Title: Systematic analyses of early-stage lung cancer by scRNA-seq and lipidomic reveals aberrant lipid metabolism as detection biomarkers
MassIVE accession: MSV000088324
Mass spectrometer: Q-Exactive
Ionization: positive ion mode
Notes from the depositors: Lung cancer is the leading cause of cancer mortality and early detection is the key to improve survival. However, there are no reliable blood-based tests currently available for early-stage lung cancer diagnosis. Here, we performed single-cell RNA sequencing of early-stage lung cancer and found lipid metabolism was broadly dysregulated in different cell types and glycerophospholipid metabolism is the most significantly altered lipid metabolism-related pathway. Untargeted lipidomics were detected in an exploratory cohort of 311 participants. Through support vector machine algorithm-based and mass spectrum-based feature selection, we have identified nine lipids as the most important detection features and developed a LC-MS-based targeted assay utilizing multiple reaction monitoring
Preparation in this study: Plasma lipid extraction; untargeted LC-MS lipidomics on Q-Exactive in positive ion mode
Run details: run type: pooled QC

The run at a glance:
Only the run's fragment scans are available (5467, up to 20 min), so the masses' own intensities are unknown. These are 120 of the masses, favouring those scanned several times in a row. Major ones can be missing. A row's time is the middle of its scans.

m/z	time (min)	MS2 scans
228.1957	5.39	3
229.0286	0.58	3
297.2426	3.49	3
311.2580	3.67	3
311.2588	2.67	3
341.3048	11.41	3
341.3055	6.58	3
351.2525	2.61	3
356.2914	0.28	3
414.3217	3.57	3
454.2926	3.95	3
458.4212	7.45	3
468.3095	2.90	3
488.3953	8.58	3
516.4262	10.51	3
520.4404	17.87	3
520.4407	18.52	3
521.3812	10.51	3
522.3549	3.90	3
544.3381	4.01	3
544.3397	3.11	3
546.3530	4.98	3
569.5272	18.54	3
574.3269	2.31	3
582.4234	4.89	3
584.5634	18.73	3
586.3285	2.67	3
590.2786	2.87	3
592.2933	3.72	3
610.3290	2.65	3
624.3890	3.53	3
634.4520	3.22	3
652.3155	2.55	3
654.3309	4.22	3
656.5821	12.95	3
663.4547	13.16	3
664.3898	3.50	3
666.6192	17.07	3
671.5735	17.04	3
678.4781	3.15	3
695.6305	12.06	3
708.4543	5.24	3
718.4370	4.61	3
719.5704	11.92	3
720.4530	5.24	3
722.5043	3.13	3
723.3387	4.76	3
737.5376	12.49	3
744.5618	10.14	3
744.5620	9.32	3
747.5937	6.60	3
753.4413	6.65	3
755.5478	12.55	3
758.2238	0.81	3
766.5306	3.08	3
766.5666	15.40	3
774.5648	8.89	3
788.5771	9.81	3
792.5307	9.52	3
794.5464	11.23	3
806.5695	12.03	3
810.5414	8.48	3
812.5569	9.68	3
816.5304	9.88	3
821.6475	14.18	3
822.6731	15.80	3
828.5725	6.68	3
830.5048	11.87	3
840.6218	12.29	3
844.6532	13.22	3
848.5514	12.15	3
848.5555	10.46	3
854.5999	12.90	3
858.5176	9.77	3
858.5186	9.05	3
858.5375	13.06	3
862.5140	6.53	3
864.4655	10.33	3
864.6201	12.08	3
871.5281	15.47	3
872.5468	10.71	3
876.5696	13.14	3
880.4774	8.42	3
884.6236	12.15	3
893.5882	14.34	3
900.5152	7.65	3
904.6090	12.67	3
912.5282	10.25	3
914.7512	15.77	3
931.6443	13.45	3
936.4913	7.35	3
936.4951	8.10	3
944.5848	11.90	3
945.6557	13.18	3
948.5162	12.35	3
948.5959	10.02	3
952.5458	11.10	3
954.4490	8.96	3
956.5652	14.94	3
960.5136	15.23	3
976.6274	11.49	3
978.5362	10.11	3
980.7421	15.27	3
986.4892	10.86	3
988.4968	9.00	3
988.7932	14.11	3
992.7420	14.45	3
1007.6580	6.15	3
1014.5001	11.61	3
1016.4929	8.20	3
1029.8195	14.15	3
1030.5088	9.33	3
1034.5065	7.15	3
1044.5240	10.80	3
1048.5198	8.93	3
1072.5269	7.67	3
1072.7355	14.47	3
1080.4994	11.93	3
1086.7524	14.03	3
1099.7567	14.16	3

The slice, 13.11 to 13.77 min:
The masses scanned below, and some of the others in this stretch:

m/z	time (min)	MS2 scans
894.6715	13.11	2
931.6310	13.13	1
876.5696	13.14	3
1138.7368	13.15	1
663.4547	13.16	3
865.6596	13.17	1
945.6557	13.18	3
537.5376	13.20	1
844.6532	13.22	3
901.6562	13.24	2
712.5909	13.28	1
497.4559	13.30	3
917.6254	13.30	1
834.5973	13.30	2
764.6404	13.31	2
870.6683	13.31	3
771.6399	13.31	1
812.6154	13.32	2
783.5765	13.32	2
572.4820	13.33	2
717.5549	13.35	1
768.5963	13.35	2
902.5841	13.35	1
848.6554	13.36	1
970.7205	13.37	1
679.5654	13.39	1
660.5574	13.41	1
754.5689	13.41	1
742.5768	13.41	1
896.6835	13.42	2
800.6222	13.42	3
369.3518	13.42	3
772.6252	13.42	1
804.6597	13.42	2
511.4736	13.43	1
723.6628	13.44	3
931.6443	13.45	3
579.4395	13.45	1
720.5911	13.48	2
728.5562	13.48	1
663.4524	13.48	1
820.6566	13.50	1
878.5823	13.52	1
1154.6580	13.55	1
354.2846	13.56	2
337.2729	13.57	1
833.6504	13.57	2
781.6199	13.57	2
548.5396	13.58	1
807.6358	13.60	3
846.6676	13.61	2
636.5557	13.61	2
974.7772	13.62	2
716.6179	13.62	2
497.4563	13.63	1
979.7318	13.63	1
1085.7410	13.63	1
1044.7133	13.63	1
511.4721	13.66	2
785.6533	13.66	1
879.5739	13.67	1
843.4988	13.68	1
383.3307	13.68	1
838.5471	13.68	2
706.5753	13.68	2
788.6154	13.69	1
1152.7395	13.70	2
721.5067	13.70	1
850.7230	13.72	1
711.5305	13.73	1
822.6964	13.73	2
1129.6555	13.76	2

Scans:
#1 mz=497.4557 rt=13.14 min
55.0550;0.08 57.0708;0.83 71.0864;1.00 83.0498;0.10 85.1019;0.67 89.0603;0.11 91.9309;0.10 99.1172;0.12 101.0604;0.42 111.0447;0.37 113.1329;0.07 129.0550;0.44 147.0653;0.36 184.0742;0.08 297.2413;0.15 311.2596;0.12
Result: Composition C31H61O4+; not identified further. Likely class: Fatty Acyls.
Peaks:
- 55.0550 = C4H7+
- 57.0708 = C4H9+
- 71.0864 = C5H11+
- 83.0498 = C5H7O+
- 85.1019 = C6H13+
- 99.1172 = C7H15+
- 101.0604 = C5H9O2+
- 111.0447 = C6H7O2+
- 113.1329 = C8H17+
- 129.0550 = C6H9O3+
- 147.0653 = C6H11O4+
- 311.2596 = C19H35O3+

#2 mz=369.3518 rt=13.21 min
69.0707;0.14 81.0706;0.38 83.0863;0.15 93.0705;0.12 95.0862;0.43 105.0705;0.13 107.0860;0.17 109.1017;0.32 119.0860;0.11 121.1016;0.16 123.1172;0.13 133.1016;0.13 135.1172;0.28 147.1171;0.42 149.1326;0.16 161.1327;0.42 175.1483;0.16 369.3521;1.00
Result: Composition C27H45+; not identified further. Likely class: Steroids and steroid derivatives.
Peaks:
- 69.0707 = C5H9+
- 81.0706 = C6H9+
- 83.0863 = C6H11+
- 93.0705 = C7H9+
- 95.0862 = C7H11+
- 105.0705 = C8H9+
- 107.0860 = C8H11+
- 109.1017 = C8H13+
- 119.0860 = C9H11+
- 121.1016 = C9H13+
- 123.1172 = C9H15+
- 133.1016 = C10H13+
- 135.1172 = C10H15+
- 147.1171 = C11H15+
- 149.1326 = C11H17+
- 161.1327 = C12H17+
- 175.1483 = C13H19+
- 369.3521 = C27H45+ (precursor)

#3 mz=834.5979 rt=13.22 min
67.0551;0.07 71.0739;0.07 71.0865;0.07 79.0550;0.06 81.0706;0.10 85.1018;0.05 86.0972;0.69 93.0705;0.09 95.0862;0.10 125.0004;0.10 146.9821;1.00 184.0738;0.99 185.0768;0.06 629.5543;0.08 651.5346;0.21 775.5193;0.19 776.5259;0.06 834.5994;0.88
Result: Composition C46H86NNaO8P+; not identified further. Likely class: Glycerophospholipids.
Peaks:
- 67.0551 = C5H7+
- 71.0865 = C5H11+
- 79.0550 = C6H7+
- 81.0706 = C6H9+
- 85.1018 = C6H13+
- 86.0972 = C5H12N+
- 93.0705 = C7H9+
- 95.0862 = C7H11+
- 146.9821 = C2H5NaO4P+
- 776.5259 = C42H76NNaO8P+ (C4H10 lost)
- 834.5994 = C46H86NNaO8P+ (precursor)

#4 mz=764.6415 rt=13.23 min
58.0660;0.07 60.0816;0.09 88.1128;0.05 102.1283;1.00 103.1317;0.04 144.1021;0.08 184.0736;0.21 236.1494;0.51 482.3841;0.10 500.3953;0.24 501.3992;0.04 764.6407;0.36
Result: [M+H]+ of DGTS 36:2, C46H85NO7 (rule-based lipid annotation).
Peaks:
- 58.0660 = C3H8N+
- 88.1128 = C5H14N+
- 102.1283 = C6H16N+
- 144.1021 = C7H14NO2+
- 236.1494 = C10H22NO5+
- 482.3841 = C28H52NO5+
- 500.3953 = C28H54NO6+
- 764.6407 = C46H86NO7+ (precursor)

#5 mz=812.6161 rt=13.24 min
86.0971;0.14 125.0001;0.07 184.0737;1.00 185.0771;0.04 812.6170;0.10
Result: Lipid: PC 38:3 (C46H86NO8P, [M+H]+).
Peaks:
- 86.0971 = C5H12N+
- 125.0001 = C2H6O4P+
- 812.6170 = C46H87NO8P+ (precursor)

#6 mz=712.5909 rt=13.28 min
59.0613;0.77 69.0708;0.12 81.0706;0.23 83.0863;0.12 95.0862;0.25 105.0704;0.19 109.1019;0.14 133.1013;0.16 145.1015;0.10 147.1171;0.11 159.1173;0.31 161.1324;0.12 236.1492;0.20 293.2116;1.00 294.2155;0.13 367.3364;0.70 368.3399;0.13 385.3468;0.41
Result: Tentative composition C45H78NO5+.
Peaks:
- 69.0708 = C5H9+
- 81.0706 = C6H9+
- 83.0863 = C6H11+
- 95.0862 = C7H11+
- 105.0704 = C8H9+
- 109.1019 = C8H13+
- 133.1013 = C10H13+
- 145.1015 = C11H13+
- 147.1171 = C11H15+
- 159.1173 = C12H15+
- 161.1324 = C12H17+
- 236.1492 = C10H22NO5+
- 293.2116 = C18H29O3+
- 367.3364 = C27H43+
- 385.3468 = C27H45O+

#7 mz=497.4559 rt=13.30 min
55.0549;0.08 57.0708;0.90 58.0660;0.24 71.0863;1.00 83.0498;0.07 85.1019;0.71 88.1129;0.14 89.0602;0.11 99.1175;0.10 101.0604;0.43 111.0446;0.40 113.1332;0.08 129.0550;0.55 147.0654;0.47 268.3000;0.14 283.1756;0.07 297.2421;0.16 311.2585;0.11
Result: Composition C31H61O4+; not identified further. Likely class: Fatty Acyls.
Peaks:
- 55.0549 = C4H7+
- 57.0708 = C4H9+
- 71.0863 = C5H11+
- 83.0498 = C5H7O+
- 85.1019 = C6H13+
- 99.1175 = C7H15+
- 101.0604 = C5H9O2+
- 111.0446 = C6H7O2+
- 113.1332 = C8H17+
- 129.0550 = C6H9O3+
- 147.0654 = C6H11O4+
- 297.2421 = C18H33O3+
- 311.2585 = C19H35O3+

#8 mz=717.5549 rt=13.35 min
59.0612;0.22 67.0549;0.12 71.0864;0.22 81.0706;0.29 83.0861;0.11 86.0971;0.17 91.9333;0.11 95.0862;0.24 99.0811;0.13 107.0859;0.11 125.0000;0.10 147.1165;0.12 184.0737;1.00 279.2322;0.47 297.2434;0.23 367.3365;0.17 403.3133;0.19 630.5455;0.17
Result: By mass alone: 107.0859 C8H11+, 95.0862 C7H11+, 86.0971 C5H12N+, 83.0861 C6H11+, 81.0706 C6H9+, 71.0864 C5H11+, 67.0549 C5H7+, 59.0612 C2H7N2+. Tentative formulas, best first: C39H78N2O7P+ 0.14.

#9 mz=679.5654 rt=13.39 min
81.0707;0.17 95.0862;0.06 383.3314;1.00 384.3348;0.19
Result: By mass alone: 95.0862 C7H11+, 81.0707 C6H9+.

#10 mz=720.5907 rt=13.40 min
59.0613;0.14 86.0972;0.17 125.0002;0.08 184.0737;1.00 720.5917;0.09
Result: [M+H]+ of PC O-32:0, C40H82NO7P (rule-based lipid annotation).
Peaks:
- 86.0972 = C5H12N+
- 125.0002 = C2H6O4P+
- 720.5917 = C40H83NO7P+ (precursor)

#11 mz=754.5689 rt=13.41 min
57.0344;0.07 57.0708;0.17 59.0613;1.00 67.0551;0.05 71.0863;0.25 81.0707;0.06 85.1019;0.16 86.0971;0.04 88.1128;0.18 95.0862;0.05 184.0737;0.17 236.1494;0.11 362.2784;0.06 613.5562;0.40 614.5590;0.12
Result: Neutral losses: C2H8NO4P to 613.5562. By mass alone: 95.0862 C7H11+, 88.1128 C5H14N+, 85.1019 C6H13+, 81.0707 C6H9+, 71.0863 C5H11+, 67.0551 C5H7+, 59.0613 C2H7N2+, 57.0708 C4H9+, 57.0344 C3H5O+.

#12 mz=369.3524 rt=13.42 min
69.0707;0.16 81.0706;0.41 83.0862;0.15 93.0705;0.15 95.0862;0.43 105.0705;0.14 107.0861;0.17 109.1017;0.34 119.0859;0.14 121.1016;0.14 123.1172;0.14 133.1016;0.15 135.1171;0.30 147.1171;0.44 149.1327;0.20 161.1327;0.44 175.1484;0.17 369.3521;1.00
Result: Composition C27H45+; not identified further. Likely class: Steroids and steroid derivatives.
Peaks:
- 69.0707 = C5H9+
- 81.0706 = C6H9+
- 83.0862 = C6H11+
- 93.0705 = C7H9+
- 95.0862 = C7H11+
- 105.0705 = C8H9+
- 107.0861 = C8H11+
- 109.1017 = C8H13+
- 119.0859 = C9H11+
- 121.1016 = C9H13+
- 123.1172 = C9H15+
- 133.1016 = C10H13+
- 135.1171 = C10H15+
- 147.1171 = C11H15+
- 149.1327 = C11H17+
- 161.1327 = C12H17+
- 175.1484 = C13H19+
- 369.3521 = C27H45+ (precursor)

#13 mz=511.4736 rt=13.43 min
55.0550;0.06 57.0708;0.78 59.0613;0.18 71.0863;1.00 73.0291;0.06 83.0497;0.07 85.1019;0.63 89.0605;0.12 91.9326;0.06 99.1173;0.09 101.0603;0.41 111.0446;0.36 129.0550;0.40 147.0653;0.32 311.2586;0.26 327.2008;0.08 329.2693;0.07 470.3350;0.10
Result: Composition C32H63O4+; not identified further. Likely class: Fatty Acyls.
Peaks:
- 55.0550 = C4H7+
- 57.0708 = C4H9+
- 71.0863 = C5H11+
- 73.0291 = C3H5O2+
- 83.0497 = C5H7O+
- 85.1019 = C6H13+
- 99.1173 = C7H15+
- 101.0603 = C5H9O2+
- 111.0446 = C6H7O2+
- 129.0550 = C6H9O3+
- 147.0653 = C6H11O4+
- 311.2586 = C19H35O3+
- 329.2693 = C19H37O4+

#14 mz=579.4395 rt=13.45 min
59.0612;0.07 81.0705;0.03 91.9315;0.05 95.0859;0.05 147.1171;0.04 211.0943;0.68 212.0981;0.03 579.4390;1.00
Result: Ion C36H60NaO4+, likely [M+Na]+ of C36H60O4; structure open. Likely class: Steroids and steroid derivatives.
Peaks:
- 81.0705 = C6H9+
- 95.0859 = C7H11+
- 147.1171 = C11H15+
- 211.0943 = C9H16NaO4+
- 579.4390 = C36H60NaO4+ (precursor)
Structure candidates for C36H60O4 [M+Na]+, most likely first:
- CC(C)CCCC(C)C1CCC2C3CC=C4CC(OC(=O)CCCCCCCC(=O)O)CCC4(C)C3CCC12C: 0.46
- COC(=O)CC(CC(C)C)C(=O)OC1CCC2(C)C(=CCC3C2CCC2(C)C(C(C)CCCC(C)C)CCC32)C1: 0.06
- other: 0.48

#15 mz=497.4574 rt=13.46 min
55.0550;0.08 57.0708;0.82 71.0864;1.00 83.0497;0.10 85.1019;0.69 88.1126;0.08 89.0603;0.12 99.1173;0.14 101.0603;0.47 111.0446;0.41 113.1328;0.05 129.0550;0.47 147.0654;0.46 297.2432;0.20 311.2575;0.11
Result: Composition C31H61O4+; not identified further. Likely class: Fatty Acyls.
Peaks:
- 55.0550 = C4H7+
- 57.0708 = C4H9+
- 71.0864 = C5H11+
- 83.0497 = C5H7O+
- 85.1019 = C6H13+
- 99.1173 = C7H15+
- 101.0603 = C5H9O2+
- 111.0446 = C6H7O2+
- 113.1328 = C8H17+
- 129.0550 = C6H9O3+
- 147.0654 = C6H11O4+
- 297.2432 = C18H33O3+
- 311.2575 = C19H35O3+

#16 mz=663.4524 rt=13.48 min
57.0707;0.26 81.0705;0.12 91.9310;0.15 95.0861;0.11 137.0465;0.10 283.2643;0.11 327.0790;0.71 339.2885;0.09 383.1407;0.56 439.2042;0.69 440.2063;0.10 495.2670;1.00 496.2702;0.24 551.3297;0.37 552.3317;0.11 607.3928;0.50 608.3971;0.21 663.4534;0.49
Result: Formula C42H63O4P, ion [M+H]+. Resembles Tris(2,4-di-tert-butylphenyl)phosphate (CC(C)(C)c1ccc(OP(=O)(Oc2ccc(C(C)(C)C)cc2C(C)(C)C)Oc2ccc(C(C)(C)C)cc2C(C)(C)C)c(C(C)(C)C)c1) but not peak for peak; possibly an isomer. Compound class: Organic phosphoric acids and derivatives.
Peaks:
- 327.0790 = C18H16O4P+
- 383.1407 = C22H24O4P+
- 439.2042 = C26H32O4P+
- 495.2670 = C30H40O4P+
- 551.3297 = C34H48O4P+
- 607.3928 = C38H56O4P+ (C4H8 lost)
- 663.4534 = C42H64O4P+ (precursor)

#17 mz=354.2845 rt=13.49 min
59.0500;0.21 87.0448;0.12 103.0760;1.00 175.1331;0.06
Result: Ion C17H40NO6+, likely [M+NH4]+ of C17H36O6; structure open. Likely class: Organooxygen compounds.
Peaks:
- 59.0500 = C3H7O+
- 87.0448 = C4H7O2+
- 103.0760 = C5H11O2+
- 175.1331 = C9H19O3+
Structure candidates for C17H36O6 [M+NH4]+, most likely first:
- CCCCOCCOCCOCOCCOCCOCCCC: 0.42
- other: 0.58

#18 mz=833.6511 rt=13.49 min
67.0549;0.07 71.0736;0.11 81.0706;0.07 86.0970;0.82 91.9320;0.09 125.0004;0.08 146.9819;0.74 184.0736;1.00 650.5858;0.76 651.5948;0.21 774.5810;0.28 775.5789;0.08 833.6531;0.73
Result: Composition C47H91N2NaO6P+; not identified further. Likely class: Sphingolipids.
Peaks:
- 67.0549 = C5H7+
- 81.0706 = C6H9+
- 86.0970 = C5H12N+
- 774.5810 = C44H82NNaO6P+ (C3H9N lost)
- 775.5789 = C43H81N2NaO6P+ (C4H10 lost)
- 833.6531 = C47H91N2NaO6P+ (precursor)

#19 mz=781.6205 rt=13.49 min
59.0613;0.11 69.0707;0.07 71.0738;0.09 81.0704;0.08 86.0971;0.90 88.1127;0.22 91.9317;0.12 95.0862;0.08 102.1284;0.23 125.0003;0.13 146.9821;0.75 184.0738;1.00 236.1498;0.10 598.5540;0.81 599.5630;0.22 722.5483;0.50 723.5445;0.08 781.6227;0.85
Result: Composition C43H87N2NaO6P+; not identified further. Likely class: Sphingolipids.
Peaks:
- 59.0613 = C2H7N2+
- 69.0707 = C5H9+
- 81.0704 = C6H9+
- 86.0971 = C5H12N+
- 88.1127 = C5H14N+
- 95.0862 = C7H11+
- 102.1284 = C6H16N+
- 722.5483 = C40H78NNaO6P+ (C3H9N lost)
- 723.5445 = C39H77N2NaO6P+ (C4H10 lost)
- 781.6227 = C43H87N2NaO6P+ (precursor)

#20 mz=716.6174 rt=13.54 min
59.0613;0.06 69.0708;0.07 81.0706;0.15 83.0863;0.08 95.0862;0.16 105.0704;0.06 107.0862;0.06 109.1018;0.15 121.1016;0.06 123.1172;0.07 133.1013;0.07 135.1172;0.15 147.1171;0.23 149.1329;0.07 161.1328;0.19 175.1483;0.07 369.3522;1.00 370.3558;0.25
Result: A weak lead: CE 18:1;O3, C45H78O5, [M+NH4]+.
Peaks:
- 69.0708 = C5H9+
- 81.0706 = C6H9+
- 83.0863 = C6H11+
- 95.0862 = C7H11+
- 105.0704 = C8H9+
- 107.0862 = C8H11+
- 109.1018 = C8H13+
- 121.1016 = C9H13+
- 123.1172 = C9H15+
- 133.1013 = C10H13+
- 135.1172 = C10H15+
- 147.1171 = C11H15+
- 149.1329 = C11H17+
- 161.1328 = C12H17+
- 175.1483 = C13H19+
- 369.3522 = C27H45+

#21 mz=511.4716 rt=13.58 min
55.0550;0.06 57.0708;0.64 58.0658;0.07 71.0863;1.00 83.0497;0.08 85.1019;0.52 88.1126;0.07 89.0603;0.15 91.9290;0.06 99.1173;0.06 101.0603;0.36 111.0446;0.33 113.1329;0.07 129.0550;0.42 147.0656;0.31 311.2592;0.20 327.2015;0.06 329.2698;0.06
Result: Composition C32H63O4+; not identified further. Likely class: Fatty Acyls.
Peaks:
- 55.0550 = C4H7+
- 57.0708 = C4H9+
- 71.0863 = C5H11+
- 83.0497 = C5H7O+
- 85.1019 = C6H13+
- 99.1173 = C7H15+
- 101.0603 = C5H9O2+
- 111.0446 = C6H7O2+
- 113.1329 = C8H17+
- 129.0550 = C6H9O3+
- 147.0656 = C6H11O4+
- 311.2592 = C19H35O3+
- 329.2698 = C19H37O4+

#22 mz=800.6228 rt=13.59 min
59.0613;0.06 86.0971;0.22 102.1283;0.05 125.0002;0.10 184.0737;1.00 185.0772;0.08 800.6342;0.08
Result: Ion C45H87NO8P+, likely [M+H]+ of C45H86NO8P; structure open. Likely class: Glycerophospholipids.
Peaks:
- 86.0971 = C5H12N+
- 102.1283 = C6H16N+
- 125.0002 = C2H6O4P+

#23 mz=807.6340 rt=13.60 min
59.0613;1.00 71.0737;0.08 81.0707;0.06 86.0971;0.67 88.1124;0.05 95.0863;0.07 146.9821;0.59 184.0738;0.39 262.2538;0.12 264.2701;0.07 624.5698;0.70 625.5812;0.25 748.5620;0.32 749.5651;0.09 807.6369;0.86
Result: [M+Na]+ of SM 40:2;O2, C45H89N2O6P.
Peaks:
- 59.0613 = C2H7N2+
- 81.0707 = C6H9+
- 86.0971 = C5H12N+
- 88.1124 = C5H14N+
- 95.0863 = C7H11+
- 264.2701 = C18H34N+
- 748.5620 = C42H80NNaO6P+ (C3H9N lost)
- 807.6369 = C45H89N2NaO6P+ (precursor)

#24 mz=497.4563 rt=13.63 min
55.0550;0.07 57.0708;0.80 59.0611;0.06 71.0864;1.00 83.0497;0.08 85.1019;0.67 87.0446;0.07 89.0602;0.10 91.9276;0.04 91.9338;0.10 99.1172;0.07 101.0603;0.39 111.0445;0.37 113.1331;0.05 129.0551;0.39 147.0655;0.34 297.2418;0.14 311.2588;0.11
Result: Composition C31H61O4+; not identified further. Likely class: Fatty Acyls.
Peaks:
- 55.0550 = C4H7+
- 57.0708 = C4H9+
- 71.0864 = C5H11+
- 83.0497 = C5H7O+
- 85.1019 = C6H13+
- 87.0446 = C4H7O2+
- 99.1172 = C7H15+
- 101.0603 = C5H9O2+
- 111.0445 = C6H7O2+
- 113.1331 = C8H17+
- 129.0551 = C6H9O3+
- 147.0655 = C6H11O4+
- 297.2418 = C18H33O3+
- 311.2588 = C19H35O3+

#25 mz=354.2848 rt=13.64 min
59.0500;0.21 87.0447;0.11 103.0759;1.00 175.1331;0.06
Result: Ion C17H40NO6+, likely [M+NH4]+ of C17H36O6; structure open. Likely class: Organooxygen compounds.
Peaks:
- 59.0500 = C3H7O+
- 87.0447 = C4H7O2+
- 103.0759 = C5H11O2+
- 175.1331 = C9H19O3+
Structure candidates for C17H36O6 [M+NH4]+, most likely first:
- CCCCOCCOCCOCOCCOCCOCCCC: 0.42
- other: 0.58

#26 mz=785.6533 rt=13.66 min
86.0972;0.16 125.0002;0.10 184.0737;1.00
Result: Comes out with scan 23, and the two masses fit one molecule, C45H89N2O6P, as [M+Na]+ there and [M+H]+ here. Fragments are those of a sphingomyelin. Mass fits SM 40:2;O2, C45H89N2O6P, as [M+H]+.
Peaks:
- 86.0972 = C5H12N+
- 125.0002 = C2H6O4P+

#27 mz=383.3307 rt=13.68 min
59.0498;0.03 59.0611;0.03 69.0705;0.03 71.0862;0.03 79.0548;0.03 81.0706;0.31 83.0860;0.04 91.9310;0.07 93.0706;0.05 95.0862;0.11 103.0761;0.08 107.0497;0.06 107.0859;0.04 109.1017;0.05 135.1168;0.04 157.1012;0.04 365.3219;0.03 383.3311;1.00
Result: C27H42O, [M+H]+: CC(C)CCCC(C)C1CCC2C3=CC=C4CC(=O)CCC4(C)C3CCC21C or an isomer (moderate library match).
Peaks:
- 79.0548 = C6H7+
- 81.0706 = C6H9+
- 83.0860 = C6H11+
- 93.0706 = C7H9+
- 95.0862 = C7H11+
- 107.0497 = C7H7O+
- 107.0859 = C8H11+
- 109.1017 = C8H13+
- 135.1168 = C10H15+
- 157.1012 = C12H13+
- 365.3219 = C27H41+ (H2O lost)
- 383.3311 = C27H43O+ (precursor)

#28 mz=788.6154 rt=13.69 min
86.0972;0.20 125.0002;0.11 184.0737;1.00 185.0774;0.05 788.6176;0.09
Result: PC 36:1, C44H86NO8P, [M+H]+; phosphatidylcholine by its class-specific fragments.
Peaks:
- 86.0972 = C5H12N+
- 125.0002 = C2H6O4P+
- 788.6176 = C44H87NO8P+ (precursor)

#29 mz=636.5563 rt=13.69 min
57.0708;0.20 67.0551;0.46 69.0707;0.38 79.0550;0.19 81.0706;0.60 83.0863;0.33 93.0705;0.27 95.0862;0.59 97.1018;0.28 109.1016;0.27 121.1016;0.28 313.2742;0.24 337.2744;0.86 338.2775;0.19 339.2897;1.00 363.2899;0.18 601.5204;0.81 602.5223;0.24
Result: Level 3: DG 18:1_18:2 | C39H70O5 | [M+NH4]+. Chain lengths come from the fragments; sn-positions and double-bond positions are open.
Peaks:
- 57.0708 = C4H9+
- 67.0551 = C5H7+
- 69.0707 = C5H9+
- 79.0550 = C6H7+
- 81.0706 = C6H9+
- 83.0863 = C6H11+
- 93.0705 = C7H9+
- 95.0862 = C7H11+
- 97.1018 = C7H13+
- 109.1016 = C8H13+
- 121.1016 = C9H13+
- 313.2742 = C19H37O3+
- 337.2744 = C21H37O3+
- 339.2897 = C21H39O3+
- 363.2899 = C23H39O3+
- 601.5204 = C39H69O4+ (H2O + NH3 lost)

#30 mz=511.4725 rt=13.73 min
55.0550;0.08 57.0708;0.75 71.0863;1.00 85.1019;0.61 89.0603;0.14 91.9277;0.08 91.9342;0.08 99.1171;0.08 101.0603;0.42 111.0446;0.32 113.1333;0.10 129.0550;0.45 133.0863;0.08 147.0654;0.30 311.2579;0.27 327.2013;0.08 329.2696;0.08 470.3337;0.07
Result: Composition C32H63O4+; not identified further. Likely class: Fatty Acyls.
Peaks:
- 55.0550 = C4H7+
- 57.0708 = C4H9+
- 71.0863 = C5H11+
- 85.1019 = C6H13+
- 99.1171 = C7H15+
- 101.0603 = C5H9O2+
- 111.0446 = C6H7O2+
- 113.1333 = C8H17+
- 129.0550 = C6H9O3+
- 147.0654 = C6H11O4+
- 311.2579 = C19H35O3+
- 329.2696 = C19H37O4+

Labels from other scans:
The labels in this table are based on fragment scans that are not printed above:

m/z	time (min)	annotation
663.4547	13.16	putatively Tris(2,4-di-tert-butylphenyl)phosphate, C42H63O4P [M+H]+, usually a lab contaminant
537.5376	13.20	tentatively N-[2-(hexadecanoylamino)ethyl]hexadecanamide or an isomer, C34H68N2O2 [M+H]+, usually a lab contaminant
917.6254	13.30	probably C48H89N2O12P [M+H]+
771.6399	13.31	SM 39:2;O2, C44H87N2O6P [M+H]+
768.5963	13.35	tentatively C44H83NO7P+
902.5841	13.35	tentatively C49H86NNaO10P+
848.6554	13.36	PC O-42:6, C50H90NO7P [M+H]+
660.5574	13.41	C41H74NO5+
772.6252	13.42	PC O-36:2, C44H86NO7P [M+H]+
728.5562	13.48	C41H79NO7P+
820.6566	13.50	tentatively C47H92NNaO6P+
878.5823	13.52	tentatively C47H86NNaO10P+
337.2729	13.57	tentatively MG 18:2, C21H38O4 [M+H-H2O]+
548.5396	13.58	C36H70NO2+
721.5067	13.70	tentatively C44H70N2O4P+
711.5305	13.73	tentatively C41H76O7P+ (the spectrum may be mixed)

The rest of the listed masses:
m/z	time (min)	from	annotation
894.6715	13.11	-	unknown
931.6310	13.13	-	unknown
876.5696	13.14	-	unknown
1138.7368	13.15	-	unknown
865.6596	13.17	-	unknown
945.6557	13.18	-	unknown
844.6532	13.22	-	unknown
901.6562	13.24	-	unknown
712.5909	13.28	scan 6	tentatively C45H78NO5+
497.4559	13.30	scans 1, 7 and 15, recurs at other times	C31H61O4+ (perhaps background, or a peak's tail)
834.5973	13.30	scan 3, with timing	probably [M+Na]+ of the molecule that gives 812.6154 (PC 38:3)
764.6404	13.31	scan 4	DGTS 36:2, C46H85NO7 [M+H]+
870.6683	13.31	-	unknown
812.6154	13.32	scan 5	PC 38:3, C46H86NO8P [M+H]+
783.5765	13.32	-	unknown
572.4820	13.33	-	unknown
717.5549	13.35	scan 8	unknown
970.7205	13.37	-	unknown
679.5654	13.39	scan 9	unknown
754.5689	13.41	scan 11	unknown
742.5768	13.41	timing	probably [M+Na]+ of the molecule that gives 720.5911 (PC O-32:0)
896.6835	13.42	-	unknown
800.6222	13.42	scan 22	probably C45H86NO8P [M+H]+
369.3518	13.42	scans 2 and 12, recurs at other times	C27H45+ (perhaps background, or a peak's tail)
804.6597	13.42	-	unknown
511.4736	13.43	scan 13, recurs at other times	C32H63O4+ (perhaps background, or a peak's tail)
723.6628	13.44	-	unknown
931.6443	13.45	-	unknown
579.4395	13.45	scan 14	probably C36H60O4 [M+Na]+
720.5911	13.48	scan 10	PC O-32:0, C40H82NO7P [M+H]+
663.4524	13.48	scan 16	tentatively Tris(2,4-di-tert-butylphenyl)phosphate or an isomer, C42H63O4P [M+H]+, usually a lab contaminant
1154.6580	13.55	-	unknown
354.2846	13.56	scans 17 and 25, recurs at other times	probably C17H36O6 [M+NH4]+ (perhaps background, or a peak's tail)
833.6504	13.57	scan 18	C47H91N2NaO6P+
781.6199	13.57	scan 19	C43H87N2NaO6P+
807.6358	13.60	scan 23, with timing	probably [M+Na]+ of the molecule that gives 785.6533 (SM 40:2;O2)
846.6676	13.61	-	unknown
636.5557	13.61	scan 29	DG 18:1_18:2, C39H70O5 [M+NH4]+
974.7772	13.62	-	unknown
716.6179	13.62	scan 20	tentatively CE 18:1;O3, C45H78O5 [M+NH4]+
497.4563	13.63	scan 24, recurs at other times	C31H61O4+ (perhaps background, or a peak's tail)
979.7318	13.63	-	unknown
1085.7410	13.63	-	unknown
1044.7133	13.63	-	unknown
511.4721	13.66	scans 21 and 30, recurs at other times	C32H63O4+ (perhaps background, or a peak's tail)
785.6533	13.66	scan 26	SM 40:2;O2, C45H89N2O6P [M+H]+
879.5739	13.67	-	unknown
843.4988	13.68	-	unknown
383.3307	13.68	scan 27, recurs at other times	tentatively CC(C)CCCC(C)C1CCC2C3=CC=C4CC(=O)CCC4(C)C3CCC21C or an isomer, C27H42O [M+H]+ (perhaps background, or a peak's tail)
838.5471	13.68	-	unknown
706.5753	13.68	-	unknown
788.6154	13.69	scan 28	PC 36:1, C44H86NO8P [M+H]+
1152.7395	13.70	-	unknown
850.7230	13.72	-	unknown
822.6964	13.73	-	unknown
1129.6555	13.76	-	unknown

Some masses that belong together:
- At 13.32 min, 2 masses probably come from one molecule, PC 38:3 (C46H86NO8P): 812.6154 [M+H]+ and 834.5973 [M+Na]+.
- At 13.48 min, 2 masses probably come from one molecule, PC O-32:0 (C40H82NO7P): 720.5911 [M+H]+ and 742.5768 [M+Na]+.
- At 13.66 min, 2 masses probably come from one molecule, SM 40:2;O2 (C45H89N2O6P): 785.6533 [M+H]+ and 807.6358 [M+Na]+.